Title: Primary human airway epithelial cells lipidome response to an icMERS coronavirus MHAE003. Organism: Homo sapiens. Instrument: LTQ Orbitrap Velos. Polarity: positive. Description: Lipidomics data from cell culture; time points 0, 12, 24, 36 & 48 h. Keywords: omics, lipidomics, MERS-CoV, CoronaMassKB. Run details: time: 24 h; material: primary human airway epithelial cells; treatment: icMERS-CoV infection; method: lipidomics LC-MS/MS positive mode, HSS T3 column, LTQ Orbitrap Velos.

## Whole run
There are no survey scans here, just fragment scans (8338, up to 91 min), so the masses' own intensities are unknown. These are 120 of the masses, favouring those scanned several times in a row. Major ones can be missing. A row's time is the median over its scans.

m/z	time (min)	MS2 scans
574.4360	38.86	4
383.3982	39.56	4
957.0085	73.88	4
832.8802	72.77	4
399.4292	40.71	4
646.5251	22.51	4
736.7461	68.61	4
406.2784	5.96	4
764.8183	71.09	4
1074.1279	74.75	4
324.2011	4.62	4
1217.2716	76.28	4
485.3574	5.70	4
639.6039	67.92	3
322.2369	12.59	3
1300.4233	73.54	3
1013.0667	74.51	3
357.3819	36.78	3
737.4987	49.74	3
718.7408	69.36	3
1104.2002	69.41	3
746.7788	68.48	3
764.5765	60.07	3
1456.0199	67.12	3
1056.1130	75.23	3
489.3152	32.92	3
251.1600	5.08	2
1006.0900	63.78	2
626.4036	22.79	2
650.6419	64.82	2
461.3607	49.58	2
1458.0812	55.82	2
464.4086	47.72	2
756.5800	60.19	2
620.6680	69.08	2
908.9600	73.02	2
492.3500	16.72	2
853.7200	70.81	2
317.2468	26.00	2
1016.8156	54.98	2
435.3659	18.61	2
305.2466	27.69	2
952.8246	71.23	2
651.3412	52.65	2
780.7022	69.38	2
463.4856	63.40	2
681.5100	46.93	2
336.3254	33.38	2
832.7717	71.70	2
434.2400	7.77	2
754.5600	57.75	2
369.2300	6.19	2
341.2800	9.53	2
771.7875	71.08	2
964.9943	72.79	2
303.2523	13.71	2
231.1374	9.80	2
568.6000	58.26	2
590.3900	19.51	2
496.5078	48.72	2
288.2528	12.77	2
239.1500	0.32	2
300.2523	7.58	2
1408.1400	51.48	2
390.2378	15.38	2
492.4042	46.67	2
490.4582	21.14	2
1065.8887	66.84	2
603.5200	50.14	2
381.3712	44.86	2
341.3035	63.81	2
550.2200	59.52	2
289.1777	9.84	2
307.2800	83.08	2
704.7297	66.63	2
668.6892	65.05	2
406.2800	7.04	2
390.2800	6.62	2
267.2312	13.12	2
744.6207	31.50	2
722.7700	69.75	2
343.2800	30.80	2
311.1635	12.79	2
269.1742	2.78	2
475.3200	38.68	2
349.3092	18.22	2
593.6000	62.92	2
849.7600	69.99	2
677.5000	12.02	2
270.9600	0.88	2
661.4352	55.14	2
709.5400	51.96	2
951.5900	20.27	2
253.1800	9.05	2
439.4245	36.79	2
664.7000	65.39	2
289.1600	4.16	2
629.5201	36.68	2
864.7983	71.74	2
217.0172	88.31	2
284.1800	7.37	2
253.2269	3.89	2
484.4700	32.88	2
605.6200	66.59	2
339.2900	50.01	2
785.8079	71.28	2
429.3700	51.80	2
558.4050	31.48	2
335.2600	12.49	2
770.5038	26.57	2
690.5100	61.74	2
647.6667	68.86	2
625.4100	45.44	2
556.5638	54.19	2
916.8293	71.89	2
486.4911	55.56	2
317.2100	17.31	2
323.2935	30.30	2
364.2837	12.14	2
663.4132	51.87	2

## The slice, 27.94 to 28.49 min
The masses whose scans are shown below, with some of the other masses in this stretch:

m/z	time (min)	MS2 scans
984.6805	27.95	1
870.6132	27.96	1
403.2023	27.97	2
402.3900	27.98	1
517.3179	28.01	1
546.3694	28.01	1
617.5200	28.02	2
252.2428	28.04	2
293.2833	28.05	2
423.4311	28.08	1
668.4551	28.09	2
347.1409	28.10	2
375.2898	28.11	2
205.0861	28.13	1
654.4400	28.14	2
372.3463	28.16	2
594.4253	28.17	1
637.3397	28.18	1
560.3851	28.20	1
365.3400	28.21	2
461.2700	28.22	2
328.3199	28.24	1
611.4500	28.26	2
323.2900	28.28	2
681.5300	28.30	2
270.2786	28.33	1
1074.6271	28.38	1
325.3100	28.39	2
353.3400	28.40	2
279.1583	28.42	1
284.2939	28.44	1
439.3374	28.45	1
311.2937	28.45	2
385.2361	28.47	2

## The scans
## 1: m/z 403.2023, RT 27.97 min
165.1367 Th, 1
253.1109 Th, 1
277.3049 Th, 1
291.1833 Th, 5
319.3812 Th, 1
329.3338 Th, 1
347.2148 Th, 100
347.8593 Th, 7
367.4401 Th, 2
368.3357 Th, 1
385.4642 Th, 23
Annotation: Best ion formula, uncertain: C23H32O4P+. A better scan would help confirm this.
Structure candidates for C23H31O4P [M+H]+, most likely first: Cc1cc2c(c(C(C)(C)C)c1)OP(=O)(O)Oc1c(cc(C)cc1C(C)(C)C)C2: 0.13; something else: 0.87

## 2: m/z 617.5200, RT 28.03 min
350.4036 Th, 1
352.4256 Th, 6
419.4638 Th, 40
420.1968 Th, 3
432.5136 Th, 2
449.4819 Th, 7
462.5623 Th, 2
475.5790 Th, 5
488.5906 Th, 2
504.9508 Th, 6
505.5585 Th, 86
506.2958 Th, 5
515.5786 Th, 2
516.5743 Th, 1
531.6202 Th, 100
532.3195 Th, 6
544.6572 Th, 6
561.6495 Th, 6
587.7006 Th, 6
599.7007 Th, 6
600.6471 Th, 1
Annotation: Reads as inorganic or metal-containing ion. A better scan would help confirm this.

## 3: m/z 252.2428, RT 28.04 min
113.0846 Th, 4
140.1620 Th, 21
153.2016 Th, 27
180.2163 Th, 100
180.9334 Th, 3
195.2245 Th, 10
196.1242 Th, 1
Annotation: Composition C15H30N3+; not identified further. A better scan would help confirm this. Much of the strong signal is not assigned to this ion.

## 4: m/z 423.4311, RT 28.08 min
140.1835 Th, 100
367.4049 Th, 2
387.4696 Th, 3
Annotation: Best ion formula, uncertain: C27H55N2O+. A better scan would help confirm this. Much of the strong signal is not assigned to this ion.

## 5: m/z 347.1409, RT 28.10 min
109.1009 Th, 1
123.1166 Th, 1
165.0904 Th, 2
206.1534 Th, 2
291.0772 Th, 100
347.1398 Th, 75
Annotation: Best ion formula, uncertain: C19H24O4P+. Possibly formed in the source.
Peak formulas, by exact mass: m/z 347.1398 precursor; m/z 291.0772 C15H16O4P+ (loss of C4H8)

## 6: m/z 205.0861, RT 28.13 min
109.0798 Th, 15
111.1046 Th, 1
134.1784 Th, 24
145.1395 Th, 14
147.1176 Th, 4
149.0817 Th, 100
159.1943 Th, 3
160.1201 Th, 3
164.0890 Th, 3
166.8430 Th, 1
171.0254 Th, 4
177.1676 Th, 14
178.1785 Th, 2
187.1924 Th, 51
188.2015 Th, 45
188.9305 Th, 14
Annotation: Best ion formula, uncertain: C12H13O3+. A better scan would help confirm this. Much of the strong signal is not assigned to this ion.

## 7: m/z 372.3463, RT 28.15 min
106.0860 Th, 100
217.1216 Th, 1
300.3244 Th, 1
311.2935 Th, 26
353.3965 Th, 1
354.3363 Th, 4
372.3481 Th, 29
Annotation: [M+H]+ of C22H45NO3; probably N,N-bis(2-hydroxyethyl)octadecanamide, CCCCCCCCCCCCCCCCCC(=O)N(CCO)CCO or a near isomer. Likely class: Fatty Acyls.
Peak formulas, by exact mass: m/z 372.3481 precursor; m/z 354.3363 C22H44NO2+ (loss of H2O); m/z 311.2935 C20H39O2+ (loss of C2H7NO); m/z 106.0860 C4H12NO2+

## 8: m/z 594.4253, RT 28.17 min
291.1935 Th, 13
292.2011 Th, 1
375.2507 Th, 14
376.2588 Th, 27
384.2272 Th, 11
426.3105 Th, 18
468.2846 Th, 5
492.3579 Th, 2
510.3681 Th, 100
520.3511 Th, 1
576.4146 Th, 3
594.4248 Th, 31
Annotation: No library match. Candidate ion formulas, none certain: C34H61NO5P+, score 0.45.

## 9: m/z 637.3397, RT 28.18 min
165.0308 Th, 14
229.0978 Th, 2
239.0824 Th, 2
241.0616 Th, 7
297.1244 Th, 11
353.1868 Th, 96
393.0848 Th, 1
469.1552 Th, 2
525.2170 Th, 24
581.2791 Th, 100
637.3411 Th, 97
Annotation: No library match. Candidate ion formulas, none certain: C34H55O7P2+, score 0.30. Losses from the precursor: C4H8 to 581.2791.

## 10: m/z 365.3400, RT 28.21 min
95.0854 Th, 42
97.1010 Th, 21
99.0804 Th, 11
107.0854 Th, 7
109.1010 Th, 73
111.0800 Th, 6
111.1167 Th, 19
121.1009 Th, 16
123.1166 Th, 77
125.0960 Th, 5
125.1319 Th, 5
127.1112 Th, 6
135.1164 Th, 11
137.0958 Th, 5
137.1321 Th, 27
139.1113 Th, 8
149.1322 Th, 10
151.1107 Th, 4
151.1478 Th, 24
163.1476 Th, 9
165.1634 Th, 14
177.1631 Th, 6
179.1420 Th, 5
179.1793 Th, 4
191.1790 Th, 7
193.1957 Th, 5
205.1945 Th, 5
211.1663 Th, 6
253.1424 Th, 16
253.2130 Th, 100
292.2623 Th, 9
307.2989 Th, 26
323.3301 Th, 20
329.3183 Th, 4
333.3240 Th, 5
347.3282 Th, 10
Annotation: Likely formula C24H44O2 ([M+H]+, ion C24H45O2+).
Peak formulas, by exact mass: m/z 347.3282 C24H43O+ (loss of H2O); m/z 329.3183 C24H41+ (loss of 2 H2O); m/z 323.3301 C22H43O+ (loss of C2H2O); m/z 307.2989 C21H39O+ (loss of C3H6O); m/z 205.1945 C15H25+; m/z 193.1957 C14H25+; m/z 191.1790 C14H23+; m/z 179.1793 C13H23+; m/z 179.1420 C12H19O+; m/z 177.1631 C13H21+; m/z 165.1634 C12H21+; m/z 163.1476 C12H19+; m/z 151.1478 C11H19+; m/z 151.1107 C10H15O+; m/z 149.1322 C11H17+; m/z 139.1113 C9H15O+; m/z 137.1321 C10H17+; m/z 137.0958 C9H13O+; m/z 135.1164 C10H15+; m/z 127.1112 C8H15O+; m/z 125.1319 C9H17+; m/z 125.0960 C8H13O+; m/z 123.1166 C9H15+; m/z 121.1009 C9H13+; m/z 111.1167 C8H15+; m/z 111.0800 C7H11O+; m/z 109.1010 C8H13+; m/z 107.0854 C8H11+; m/z 99.0804 C6H11O+; m/z 97.1010 C7H13+; m/z 95.0854 C7H11+

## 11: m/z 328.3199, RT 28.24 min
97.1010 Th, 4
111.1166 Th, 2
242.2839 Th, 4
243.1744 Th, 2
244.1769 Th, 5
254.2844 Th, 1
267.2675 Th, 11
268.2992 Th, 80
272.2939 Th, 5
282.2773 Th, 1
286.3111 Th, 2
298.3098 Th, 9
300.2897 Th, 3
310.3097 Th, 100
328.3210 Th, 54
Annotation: Likely formula C20H41NO2 ([M+H]+, ion C20H42NO2+).
Peak formulas, by exact mass: m/z 328.3210 precursor; m/z 310.3097 C20H40NO+ (loss of H2O); m/z 298.3098 C19H40NO+ (loss of CH2O); m/z 272.2939 C17H38NO+ (loss of C3H4O); m/z 268.2992 C18H38N+ (loss of C2H4O2); m/z 267.2675 C18H35O+ (loss of C2H7NO); m/z 242.2839 C16H36N+ (loss of C4H6O2); m/z 97.1010 C7H13+
Structure candidates for C20H41NO2 [M+H]+, most likely first: N-[(2S,3R)-3-hydroxyoctadecan-2-yl]acetamide, CCCCCCCCCCCCCCCC(O)C(C)NC(C)=O: 0.10; N-(18-hydroxyoctadecyl)acetamide, CC(=O)NCCCCCCCCCCCCCCCCCCO: 0.07; NAE 18:0, CCCCCCCCCCCCCCCCCC(=O)NCCO: 0.04; something else: 0.79

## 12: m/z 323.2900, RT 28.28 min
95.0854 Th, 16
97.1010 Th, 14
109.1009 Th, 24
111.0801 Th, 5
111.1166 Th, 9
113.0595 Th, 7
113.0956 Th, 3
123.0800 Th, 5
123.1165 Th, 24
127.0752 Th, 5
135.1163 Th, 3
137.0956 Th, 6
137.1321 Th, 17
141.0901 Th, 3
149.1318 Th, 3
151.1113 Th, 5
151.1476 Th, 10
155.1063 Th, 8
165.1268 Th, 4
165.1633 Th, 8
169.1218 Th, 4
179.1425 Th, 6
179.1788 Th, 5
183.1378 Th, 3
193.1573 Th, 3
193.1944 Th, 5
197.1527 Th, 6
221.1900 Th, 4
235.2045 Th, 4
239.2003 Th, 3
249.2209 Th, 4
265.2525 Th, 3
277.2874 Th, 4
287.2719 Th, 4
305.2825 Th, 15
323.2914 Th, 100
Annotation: Best ion formula, uncertain: C21H39O2+.
Peak formulas, by exact mass: m/z 323.2914 precursor; m/z 305.2825 C21H37O+ (loss of H2O); m/z 287.2719 C21H35+ (loss of 2 H2O); m/z 277.2874 C20H37+ (loss of CH2O2); m/z 265.2525 C18H33O+ (loss of C3H6O); m/z 249.2209 C17H29O+ (loss of C4H10O); m/z 239.2003 C15H27O2+ (loss of C6H12); m/z 235.2045 C16H27O+ (loss of C5H12O); m/z 221.1900 C15H25O+; m/z 197.1527 C12H21O2+; m/z 193.1944 C14H25+; m/z 193.1573 C13H21O+; m/z 183.1378 C11H19O2+; m/z 179.1788 C13H23+; m/z 179.1425 C12H19O+; m/z 169.1218 C10H17O2+; m/z 165.1633 C12H21+; m/z 165.1268 C11H17O+; m/z 155.1063 C9H15O2+; m/z 151.1476 C11H19+; m/z 151.1113 C10H15O+; m/z 149.1318 C11H17+; m/z 141.0901 C8H13O2+; m/z 137.1321 C10H17+; m/z 137.0956 C9H13O+; m/z 135.1163 C10H15+; m/z 127.0752 C7H11O2+; m/z 123.1165 C9H15+; m/z 123.0800 C8H11O+; m/z 113.0956 C7H13O+; m/z 113.0595 C6H9O2+; m/z 111.1166 C8H15+; m/z 111.0801 C7H11O+; m/z 109.1009 C8H13+; m/z 97.1010 C7H13+; m/z 95.0854 C7H11+

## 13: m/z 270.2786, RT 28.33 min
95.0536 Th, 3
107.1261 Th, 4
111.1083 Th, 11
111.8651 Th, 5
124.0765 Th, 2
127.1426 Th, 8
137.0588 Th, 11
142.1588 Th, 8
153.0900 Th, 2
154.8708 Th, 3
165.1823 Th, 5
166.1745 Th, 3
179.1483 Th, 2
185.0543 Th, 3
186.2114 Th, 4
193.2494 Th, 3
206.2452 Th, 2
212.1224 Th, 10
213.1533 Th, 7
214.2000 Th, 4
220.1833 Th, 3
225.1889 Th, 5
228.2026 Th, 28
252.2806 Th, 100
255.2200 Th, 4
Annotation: Best ion formula, uncertain: C17H36NO+. Much of the strong signal is not assigned to this ion.

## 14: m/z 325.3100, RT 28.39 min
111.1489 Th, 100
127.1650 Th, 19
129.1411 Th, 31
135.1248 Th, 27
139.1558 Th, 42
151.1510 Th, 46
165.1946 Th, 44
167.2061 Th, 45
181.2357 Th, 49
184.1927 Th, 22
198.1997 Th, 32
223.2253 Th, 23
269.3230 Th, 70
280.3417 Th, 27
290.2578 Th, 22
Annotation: Composition C21H41O2+; not identified further. A better scan would help confirm this. Much of the strong signal is not assigned to this ion.

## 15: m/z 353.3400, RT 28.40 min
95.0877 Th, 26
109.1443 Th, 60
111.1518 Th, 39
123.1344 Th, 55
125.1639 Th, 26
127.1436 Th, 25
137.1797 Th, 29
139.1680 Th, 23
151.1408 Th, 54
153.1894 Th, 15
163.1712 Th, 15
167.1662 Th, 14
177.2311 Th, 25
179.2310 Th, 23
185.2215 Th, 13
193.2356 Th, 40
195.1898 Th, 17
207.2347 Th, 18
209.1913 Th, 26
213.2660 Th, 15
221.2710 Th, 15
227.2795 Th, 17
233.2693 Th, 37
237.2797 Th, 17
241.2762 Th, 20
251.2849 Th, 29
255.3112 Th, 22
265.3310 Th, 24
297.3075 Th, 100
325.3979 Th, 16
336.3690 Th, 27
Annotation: Composition C23H45O2+; not identified further. A better scan would help confirm this. Much of the strong signal is not assigned to this ion.

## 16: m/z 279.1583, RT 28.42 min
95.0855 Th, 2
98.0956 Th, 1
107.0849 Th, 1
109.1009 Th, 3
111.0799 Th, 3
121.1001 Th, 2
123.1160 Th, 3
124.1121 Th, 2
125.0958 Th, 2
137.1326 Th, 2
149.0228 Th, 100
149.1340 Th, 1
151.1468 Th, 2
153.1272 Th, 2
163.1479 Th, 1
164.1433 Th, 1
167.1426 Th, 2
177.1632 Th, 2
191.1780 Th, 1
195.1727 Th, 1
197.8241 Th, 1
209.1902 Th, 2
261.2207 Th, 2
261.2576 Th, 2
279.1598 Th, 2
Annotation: Tentatively Dibutyl phthalate, CCCCOC(=O)c1ccccc1C(=O)OCCCC or a related isomer (C16H22O4, [M+H]+).
Peak formulas, by exact mass: m/z 279.1598 precursor; m/z 149.0228 C8H5O3+

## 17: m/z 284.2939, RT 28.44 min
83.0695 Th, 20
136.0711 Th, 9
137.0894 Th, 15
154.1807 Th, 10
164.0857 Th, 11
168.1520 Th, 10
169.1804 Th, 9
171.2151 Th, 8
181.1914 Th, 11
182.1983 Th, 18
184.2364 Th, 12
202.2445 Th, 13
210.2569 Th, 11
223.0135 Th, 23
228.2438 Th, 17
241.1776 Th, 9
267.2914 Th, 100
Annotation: Composition C18H38NO+; not identified further. Much of the strong signal is not assigned to this ion.

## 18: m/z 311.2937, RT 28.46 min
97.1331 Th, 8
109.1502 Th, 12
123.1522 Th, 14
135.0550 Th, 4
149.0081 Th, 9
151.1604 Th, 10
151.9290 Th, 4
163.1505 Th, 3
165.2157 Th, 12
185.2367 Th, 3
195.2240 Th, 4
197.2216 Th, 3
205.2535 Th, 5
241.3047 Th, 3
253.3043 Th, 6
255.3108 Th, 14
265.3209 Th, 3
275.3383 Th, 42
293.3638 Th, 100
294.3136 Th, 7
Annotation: Composition C20H39O2+; not identified further. A better scan would help confirm this. Much of the strong signal is not assigned to this ion.

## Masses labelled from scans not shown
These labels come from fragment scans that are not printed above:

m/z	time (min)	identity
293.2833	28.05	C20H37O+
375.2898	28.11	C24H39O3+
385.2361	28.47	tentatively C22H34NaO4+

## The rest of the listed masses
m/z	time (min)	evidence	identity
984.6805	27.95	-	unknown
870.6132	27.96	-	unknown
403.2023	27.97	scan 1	tentatively C23H32O4P+
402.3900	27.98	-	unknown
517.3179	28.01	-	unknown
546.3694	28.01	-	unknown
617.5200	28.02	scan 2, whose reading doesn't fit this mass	unknown
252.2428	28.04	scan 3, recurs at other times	probably C15H30N3+ (the spectrum may be mixed) (perhaps background, or a peak's tail)
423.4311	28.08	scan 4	tentatively C27H55N2O+ (the spectrum may be mixed)
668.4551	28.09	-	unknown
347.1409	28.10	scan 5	tentatively C19H24O4P+
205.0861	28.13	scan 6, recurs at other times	tentatively C12H13O3+ (the spectrum may be mixed) (perhaps background, or a peak's tail)
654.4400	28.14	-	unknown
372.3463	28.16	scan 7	likely N,N-bis(2-hydroxyethyl)octadecanamide or an isomer, C22H45NO3 [M+H]+, usually a lab contaminant
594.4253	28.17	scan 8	unknown
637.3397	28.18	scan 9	unknown
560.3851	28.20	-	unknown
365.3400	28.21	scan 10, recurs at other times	probably C24H44O2 [M+H]+ (perhaps background, or a peak's tail)
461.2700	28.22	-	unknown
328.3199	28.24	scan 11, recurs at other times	probably C20H41NO2 [M+H]+ (perhaps background, or a peak's tail)
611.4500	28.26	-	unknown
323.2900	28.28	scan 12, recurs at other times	tentatively C21H39O2+ (perhaps background, or a peak's tail)
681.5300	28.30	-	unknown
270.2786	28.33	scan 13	tentatively C17H36NO+ (the spectrum may be mixed)
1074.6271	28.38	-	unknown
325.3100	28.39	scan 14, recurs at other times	probably C21H41O2+ (the spectrum may be mixed) (perhaps background, or a peak's tail)
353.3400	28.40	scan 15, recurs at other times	probably C23H45O2+ (the spectrum may be mixed) (perhaps background, or a peak's tail)
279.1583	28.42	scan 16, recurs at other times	tentatively Dibutyl phthalate or an isomer, C16H22O4 [M+H]+, usually a lab contaminant (perhaps background, or a peak's tail)
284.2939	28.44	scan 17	probably C18H38NO+ (the spectrum may be mixed)
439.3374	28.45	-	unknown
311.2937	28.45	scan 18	probably C20H39O2+ (the spectrum may be mixed)